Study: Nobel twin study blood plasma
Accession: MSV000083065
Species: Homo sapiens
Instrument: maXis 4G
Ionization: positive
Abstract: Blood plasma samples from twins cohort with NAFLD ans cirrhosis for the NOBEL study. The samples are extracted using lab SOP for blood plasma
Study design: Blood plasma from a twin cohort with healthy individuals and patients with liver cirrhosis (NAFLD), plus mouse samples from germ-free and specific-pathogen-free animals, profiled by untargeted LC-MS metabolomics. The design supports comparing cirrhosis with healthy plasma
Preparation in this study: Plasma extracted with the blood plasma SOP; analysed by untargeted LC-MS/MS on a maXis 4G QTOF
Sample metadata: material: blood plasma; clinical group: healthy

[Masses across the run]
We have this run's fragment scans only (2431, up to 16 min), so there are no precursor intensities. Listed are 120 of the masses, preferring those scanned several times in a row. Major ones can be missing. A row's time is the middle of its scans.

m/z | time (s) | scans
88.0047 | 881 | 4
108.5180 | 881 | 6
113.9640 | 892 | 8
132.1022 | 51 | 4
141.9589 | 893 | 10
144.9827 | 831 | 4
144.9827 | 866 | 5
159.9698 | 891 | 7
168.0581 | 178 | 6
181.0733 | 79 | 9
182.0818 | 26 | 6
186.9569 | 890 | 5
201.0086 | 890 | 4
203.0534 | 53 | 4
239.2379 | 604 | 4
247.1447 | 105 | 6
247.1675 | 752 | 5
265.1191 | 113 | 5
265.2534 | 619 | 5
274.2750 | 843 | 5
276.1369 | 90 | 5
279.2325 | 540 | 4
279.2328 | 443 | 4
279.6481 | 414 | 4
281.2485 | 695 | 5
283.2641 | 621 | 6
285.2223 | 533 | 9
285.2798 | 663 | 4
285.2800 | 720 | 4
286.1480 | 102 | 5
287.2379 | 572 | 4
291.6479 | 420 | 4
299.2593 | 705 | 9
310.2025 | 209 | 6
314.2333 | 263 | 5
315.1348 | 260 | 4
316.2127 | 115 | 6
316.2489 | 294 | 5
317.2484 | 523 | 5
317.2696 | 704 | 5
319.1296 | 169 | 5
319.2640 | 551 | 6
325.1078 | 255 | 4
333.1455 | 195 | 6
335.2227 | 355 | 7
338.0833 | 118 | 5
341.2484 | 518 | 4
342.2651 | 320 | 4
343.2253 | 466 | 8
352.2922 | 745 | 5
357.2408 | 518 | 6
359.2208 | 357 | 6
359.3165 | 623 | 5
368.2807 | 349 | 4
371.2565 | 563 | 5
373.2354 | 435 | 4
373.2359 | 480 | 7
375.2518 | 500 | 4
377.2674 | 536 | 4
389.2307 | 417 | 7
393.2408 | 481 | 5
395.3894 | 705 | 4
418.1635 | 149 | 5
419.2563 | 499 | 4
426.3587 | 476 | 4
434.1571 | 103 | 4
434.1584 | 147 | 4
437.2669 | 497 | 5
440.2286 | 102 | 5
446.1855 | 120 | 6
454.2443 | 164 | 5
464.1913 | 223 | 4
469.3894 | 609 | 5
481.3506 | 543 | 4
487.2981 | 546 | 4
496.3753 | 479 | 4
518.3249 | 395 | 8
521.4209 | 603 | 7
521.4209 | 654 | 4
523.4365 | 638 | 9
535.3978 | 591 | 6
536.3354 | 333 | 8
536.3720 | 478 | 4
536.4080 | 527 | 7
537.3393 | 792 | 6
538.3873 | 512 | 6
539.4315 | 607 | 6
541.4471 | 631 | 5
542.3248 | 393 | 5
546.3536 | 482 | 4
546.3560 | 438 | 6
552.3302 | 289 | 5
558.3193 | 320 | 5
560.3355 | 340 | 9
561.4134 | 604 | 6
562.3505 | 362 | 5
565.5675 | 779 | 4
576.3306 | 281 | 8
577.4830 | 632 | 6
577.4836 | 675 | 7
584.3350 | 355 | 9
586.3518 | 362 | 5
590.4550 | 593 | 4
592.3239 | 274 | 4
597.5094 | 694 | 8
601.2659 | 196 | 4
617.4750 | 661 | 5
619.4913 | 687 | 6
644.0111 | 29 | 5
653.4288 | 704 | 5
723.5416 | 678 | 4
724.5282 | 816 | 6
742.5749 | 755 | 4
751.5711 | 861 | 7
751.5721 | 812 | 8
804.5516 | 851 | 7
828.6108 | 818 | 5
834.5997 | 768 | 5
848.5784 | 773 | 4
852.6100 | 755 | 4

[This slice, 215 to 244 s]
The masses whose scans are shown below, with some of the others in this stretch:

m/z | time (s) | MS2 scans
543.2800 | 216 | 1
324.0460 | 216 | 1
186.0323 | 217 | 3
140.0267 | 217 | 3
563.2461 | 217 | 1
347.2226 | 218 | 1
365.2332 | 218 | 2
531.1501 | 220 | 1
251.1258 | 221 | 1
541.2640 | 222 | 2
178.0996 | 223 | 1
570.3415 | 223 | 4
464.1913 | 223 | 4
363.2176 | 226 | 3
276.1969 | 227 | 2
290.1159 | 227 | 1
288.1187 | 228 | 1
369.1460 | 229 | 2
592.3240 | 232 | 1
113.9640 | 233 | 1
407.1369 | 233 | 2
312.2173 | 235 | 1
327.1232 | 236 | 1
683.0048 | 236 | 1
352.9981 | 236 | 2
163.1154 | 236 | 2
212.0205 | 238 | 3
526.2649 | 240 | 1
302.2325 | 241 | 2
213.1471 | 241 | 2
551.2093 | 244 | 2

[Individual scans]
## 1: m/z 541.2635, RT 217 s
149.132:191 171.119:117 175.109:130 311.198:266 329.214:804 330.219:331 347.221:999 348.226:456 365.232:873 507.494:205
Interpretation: Ion formula probably C27H41O11+. A better scan would help confirm this. (p = 0.82).
Fragment ions: m/z 365.232 C21H33O5+; m/z 347.221 C21H31O4+; m/z 329.214 C21H29O3+
Structure candidates for C27H40O11 [M+H]+, most likely first: CC12CCC(OC3OC(C(=O)O)C(O)C(O)C3O)CC1CCC1C2C(=O)CC2(C)C1CCC2(O)C(=O)CO: 11%; none of these: 89%

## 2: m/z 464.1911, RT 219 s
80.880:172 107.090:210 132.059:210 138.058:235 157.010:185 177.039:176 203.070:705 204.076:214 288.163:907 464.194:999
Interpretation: Ion formula probably C23H30NO9+. A better scan would help confirm this. Much of the strong signal is not assigned to this ion.

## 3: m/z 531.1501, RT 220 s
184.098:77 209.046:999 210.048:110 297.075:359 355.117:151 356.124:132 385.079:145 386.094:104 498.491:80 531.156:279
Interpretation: Precursor loses C6H8O6 to 355.117. Formula: undetermined. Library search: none.

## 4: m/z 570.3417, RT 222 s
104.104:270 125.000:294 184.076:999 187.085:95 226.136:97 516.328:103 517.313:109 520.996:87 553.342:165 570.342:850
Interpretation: Formula: undetermined. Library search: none.

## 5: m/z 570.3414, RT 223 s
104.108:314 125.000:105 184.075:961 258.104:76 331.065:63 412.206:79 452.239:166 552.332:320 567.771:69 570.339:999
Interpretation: Precursor loses H2O to 552.332. Formula: undetermined. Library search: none.

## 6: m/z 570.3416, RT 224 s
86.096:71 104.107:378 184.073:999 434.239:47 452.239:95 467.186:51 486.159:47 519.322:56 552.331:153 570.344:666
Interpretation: Precursor loses H2O to 552.331. By mass alone: 104.107 C5H14NO+, 86.096 C5H12N+. Formula: undetermined. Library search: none.

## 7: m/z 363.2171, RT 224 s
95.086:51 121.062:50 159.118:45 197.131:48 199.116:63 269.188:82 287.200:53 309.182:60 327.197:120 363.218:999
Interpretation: C21H31O5+; most likely C21H30O5 as [M+H]+. No structure assigned.

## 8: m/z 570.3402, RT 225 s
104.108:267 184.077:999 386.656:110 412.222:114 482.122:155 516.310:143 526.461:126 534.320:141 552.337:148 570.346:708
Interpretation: Precursor loses 2 H2O to 534.320, 3 H2O to 516.310. Formula: undetermined. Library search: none.

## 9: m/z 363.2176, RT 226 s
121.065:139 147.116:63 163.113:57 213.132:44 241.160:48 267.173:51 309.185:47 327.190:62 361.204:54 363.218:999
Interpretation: Tentatively Hydrocortisone, CC12CCC(=O)C=C1CCC1C2C(O)CC2(C)C1CCC2(O)C(=O)CO or a related isomer (C21H30O5, [M+H]+).

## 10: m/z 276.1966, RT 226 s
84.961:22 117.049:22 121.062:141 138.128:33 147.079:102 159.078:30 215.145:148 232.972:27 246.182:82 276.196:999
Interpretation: C17H26NO2+; most likely C17H25NO2 as [M+H]+. No structure assigned.

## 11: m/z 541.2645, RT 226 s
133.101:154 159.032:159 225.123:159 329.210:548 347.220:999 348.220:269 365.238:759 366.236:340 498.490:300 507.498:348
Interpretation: Ion formula probably C27H41O11+. A better scan would help confirm this.

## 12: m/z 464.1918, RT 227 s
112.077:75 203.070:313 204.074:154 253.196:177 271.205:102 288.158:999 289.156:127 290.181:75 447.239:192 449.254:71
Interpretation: Ion formula probably C23H30NO9+. A better scan would help confirm this. (p = 0.85).
Fragment ions: m/z 271.205 C19H27O+; m/z 253.196 C19H25+; m/z 203.070 C12H11O3+; m/z 112.077 C6H10NO+

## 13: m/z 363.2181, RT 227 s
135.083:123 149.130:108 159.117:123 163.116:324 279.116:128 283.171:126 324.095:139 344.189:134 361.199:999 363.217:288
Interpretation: The ion is C21H31O5+. A better scan would help confirm this.

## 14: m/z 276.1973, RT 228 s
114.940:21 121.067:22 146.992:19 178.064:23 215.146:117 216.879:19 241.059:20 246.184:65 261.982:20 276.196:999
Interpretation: The ion is C17H26NO2+. A better scan would help confirm this.

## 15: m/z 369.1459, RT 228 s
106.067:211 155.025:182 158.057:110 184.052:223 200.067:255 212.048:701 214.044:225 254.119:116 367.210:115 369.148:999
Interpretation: Ion formula probably C20H21N2O5+. (p = 0.53).
Fragment ions: m/z 369.148 C20H21N2O5+ precursor; m/z 254.119 C16H16NO2+; m/z 212.048 C13H8O3+•; m/z 184.052 C12H8O2+•
Structure candidates for C20H20N2O5 [M+H]+, most likely first: COC(=O)CCc1ccc(NC2CC(=O)N(c3ccc(O)cc3)C2=O)cc1: 6%; COc1cc(NC(=O)Cn2c(C)cc3ccccc3c2=O)cc(OC)c1O (in silico): 6%; COc1cc(NC(=O)Cn2c(C)cc3ccccc3c2=O)cc(O)c1OC (in silico): 3%; none of these: 85%

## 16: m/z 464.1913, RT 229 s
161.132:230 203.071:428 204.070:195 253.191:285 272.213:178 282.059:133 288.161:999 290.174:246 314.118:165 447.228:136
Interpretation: Ion formula probably C23H30NO9+. A better scan would help confirm this.

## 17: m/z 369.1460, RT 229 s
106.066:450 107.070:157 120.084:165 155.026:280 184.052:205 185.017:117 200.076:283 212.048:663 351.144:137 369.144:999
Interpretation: Ion formula probably C20H21N2O5+.

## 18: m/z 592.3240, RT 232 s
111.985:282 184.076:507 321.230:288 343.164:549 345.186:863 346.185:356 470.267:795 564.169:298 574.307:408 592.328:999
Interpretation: Ion formula probably C28H51NO10P+. A better scan would help confirm this.

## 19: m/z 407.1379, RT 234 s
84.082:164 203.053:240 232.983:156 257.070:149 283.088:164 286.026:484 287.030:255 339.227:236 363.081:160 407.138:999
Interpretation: Ion formula probably C20H24ClN2O5+. Much of the strong signal is not assigned to this ion.

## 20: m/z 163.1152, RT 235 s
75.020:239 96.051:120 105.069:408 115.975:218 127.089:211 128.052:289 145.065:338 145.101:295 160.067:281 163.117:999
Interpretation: Ion formula probably C8H19OS+. A better scan would help confirm this. Much of the strong signal is not assigned to this ion.

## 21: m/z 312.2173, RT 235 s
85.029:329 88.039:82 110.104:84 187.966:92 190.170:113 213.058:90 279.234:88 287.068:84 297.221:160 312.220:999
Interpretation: By mass alone: 88.039 C3H6NO2+, 85.029 C4H5O2+. Formula: undetermined. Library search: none.

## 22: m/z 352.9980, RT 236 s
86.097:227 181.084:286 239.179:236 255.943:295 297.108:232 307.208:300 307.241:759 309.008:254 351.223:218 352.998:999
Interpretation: Precursor loses CO2 to 309.008. By mass alone: 86.097 C5H12N+. Formula: undetermined. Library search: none.

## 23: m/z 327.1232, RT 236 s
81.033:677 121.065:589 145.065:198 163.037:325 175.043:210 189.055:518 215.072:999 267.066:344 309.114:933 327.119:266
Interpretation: The ion is C19H19O5+. (p = 0.98).
Fragment ions: m/z 309.114 C19H17O4+ loss of H2O; m/z 267.066 C16H11O4+ loss of C3H8O; m/z 215.072 C13H11O3+; m/z 189.055 C11H9O3+; m/z 145.065 C10H9O+; m/z 121.065 C8H9O+; m/z 81.033 C5H5O+

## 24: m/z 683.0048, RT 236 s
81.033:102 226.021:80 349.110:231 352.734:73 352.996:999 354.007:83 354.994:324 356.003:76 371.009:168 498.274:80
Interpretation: Formula: undetermined. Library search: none.

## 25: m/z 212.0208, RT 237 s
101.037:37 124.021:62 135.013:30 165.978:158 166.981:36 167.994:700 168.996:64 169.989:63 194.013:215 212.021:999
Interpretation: [M+H]+ of C9H9NOS2; best candidate, uncertain: 2-(1,3-benzothiazol-2-ylsulfanyl)ethanol, OCCSc1nc2ccccc2s1. (p = 0.56). Class: Benzothiazoles. A better scan would help confirm this.
Fragment ions: m/z 212.021 C9H10NOS2+ precursor; m/z 167.994 C7H6NS2+ loss of C2H4O; m/z 165.978 C7H4NS2+ loss of C2H6O; m/z 124.021 C6H6NS+ loss of C3H4OS
Structure candidates for C9H9NOS2 [M+H]+, most likely first: 2-(1,3-benzothiazol-2-ylsulfanyl)ethanol, OCCSc1nc2ccccc2s1: 56%; none of these: 44%

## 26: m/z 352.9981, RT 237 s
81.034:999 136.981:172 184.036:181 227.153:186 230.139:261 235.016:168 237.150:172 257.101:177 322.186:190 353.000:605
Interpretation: Ion formula probably C12H11ClN2NaO5S+. Much of the strong signal is not assigned to this ion.

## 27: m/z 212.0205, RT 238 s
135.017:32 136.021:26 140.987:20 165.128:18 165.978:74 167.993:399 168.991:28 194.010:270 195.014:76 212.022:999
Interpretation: [M+H]+ of C9H9NOS2; best candidate, uncertain: 2-(1,3-benzothiazol-2-ylsulfanyl)ethanol, OCCSc1nc2ccccc2s1. (p = 0.56). Class: Benzothiazoles. A better scan would help confirm this.
Fragment ions: m/z 212.022 C9H10NOS2+ precursor; m/z 194.010 C9H8NS2+ loss of H2O; m/z 167.993 C7H6NS2+ loss of C2H4O; m/z 165.978 C7H4NS2+ loss of C2H6O
Structure candidates for C9H9NOS2 [M+H]+, most likely first: 2-(1,3-benzothiazol-2-ylsulfanyl)ethanol, OCCSc1nc2ccccc2s1: 56%; none of these: 44%

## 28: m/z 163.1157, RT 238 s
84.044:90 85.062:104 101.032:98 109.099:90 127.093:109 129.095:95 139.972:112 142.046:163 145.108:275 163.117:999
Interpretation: Ion formula probably C8H19OS+. A better scan would help confirm this.

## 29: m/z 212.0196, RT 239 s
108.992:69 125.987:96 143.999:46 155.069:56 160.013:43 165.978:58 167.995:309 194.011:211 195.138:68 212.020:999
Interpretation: The ion is C9H10NOS2+. A better scan would help confirm this.

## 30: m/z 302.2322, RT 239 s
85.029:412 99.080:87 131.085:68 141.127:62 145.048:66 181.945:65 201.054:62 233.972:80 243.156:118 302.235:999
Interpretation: Ion formula probably C16H32NO4+.

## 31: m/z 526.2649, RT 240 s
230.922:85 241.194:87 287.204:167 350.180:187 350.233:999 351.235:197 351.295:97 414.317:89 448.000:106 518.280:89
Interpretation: Ion formula probably C26H40NO10+. (p = 0.76).
Fragment ions: m/z 350.233 C20H32NO4+; m/z 350.180 C15H28NO8+; m/z 241.194 C18H25+

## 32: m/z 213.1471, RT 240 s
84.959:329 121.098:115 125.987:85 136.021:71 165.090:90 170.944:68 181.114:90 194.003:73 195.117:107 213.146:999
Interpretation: Formula: undetermined. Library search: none.

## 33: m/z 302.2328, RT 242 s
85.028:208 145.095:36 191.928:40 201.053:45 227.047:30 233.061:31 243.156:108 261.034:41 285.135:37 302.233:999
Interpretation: Ion formula probably C16H32NO4+. A better scan would help confirm this.

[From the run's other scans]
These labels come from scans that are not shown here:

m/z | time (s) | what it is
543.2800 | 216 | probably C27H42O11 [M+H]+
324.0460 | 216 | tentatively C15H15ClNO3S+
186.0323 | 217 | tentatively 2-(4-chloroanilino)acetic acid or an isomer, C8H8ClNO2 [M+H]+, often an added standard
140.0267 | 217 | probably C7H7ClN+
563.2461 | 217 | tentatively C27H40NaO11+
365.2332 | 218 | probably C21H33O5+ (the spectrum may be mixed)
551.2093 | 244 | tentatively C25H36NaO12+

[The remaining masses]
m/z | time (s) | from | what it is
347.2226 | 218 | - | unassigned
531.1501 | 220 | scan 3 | unassigned
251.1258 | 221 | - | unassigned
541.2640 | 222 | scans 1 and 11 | tentatively C27H41O11+
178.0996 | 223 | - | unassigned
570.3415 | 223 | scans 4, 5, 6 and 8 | unassigned
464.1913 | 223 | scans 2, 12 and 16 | tentatively C23H30NO9+ (the spectrum may be mixed)
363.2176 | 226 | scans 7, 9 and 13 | tentatively Hydrocortisone or an isomer, C21H30O5 [M+H]+
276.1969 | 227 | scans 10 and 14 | probably C17H25NO2 [M+H]+
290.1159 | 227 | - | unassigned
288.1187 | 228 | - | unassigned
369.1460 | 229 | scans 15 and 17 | tentatively C20H21N2O5+
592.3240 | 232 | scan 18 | tentatively C28H51NO10P+
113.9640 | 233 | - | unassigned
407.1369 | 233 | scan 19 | tentatively C20H24ClN2O5+ (the spectrum may be mixed)
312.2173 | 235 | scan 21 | unassigned
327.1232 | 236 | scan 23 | C19H19O5+
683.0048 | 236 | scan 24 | unassigned
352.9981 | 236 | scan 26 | tentatively C12H11ClN2NaO5S+ (the spectrum may be mixed)
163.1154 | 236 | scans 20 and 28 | tentatively C8H19OS+ (the spectrum may be mixed)
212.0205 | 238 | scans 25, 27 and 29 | tentatively 2-(1,3-benzothiazol-2-ylsulfanyl)ethanol, C9H9NOS2 [M+H]+, usually a lab contaminant
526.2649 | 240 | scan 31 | tentatively C26H40NO10+
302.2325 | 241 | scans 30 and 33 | tentatively C16H32NO4+
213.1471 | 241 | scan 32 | unassigned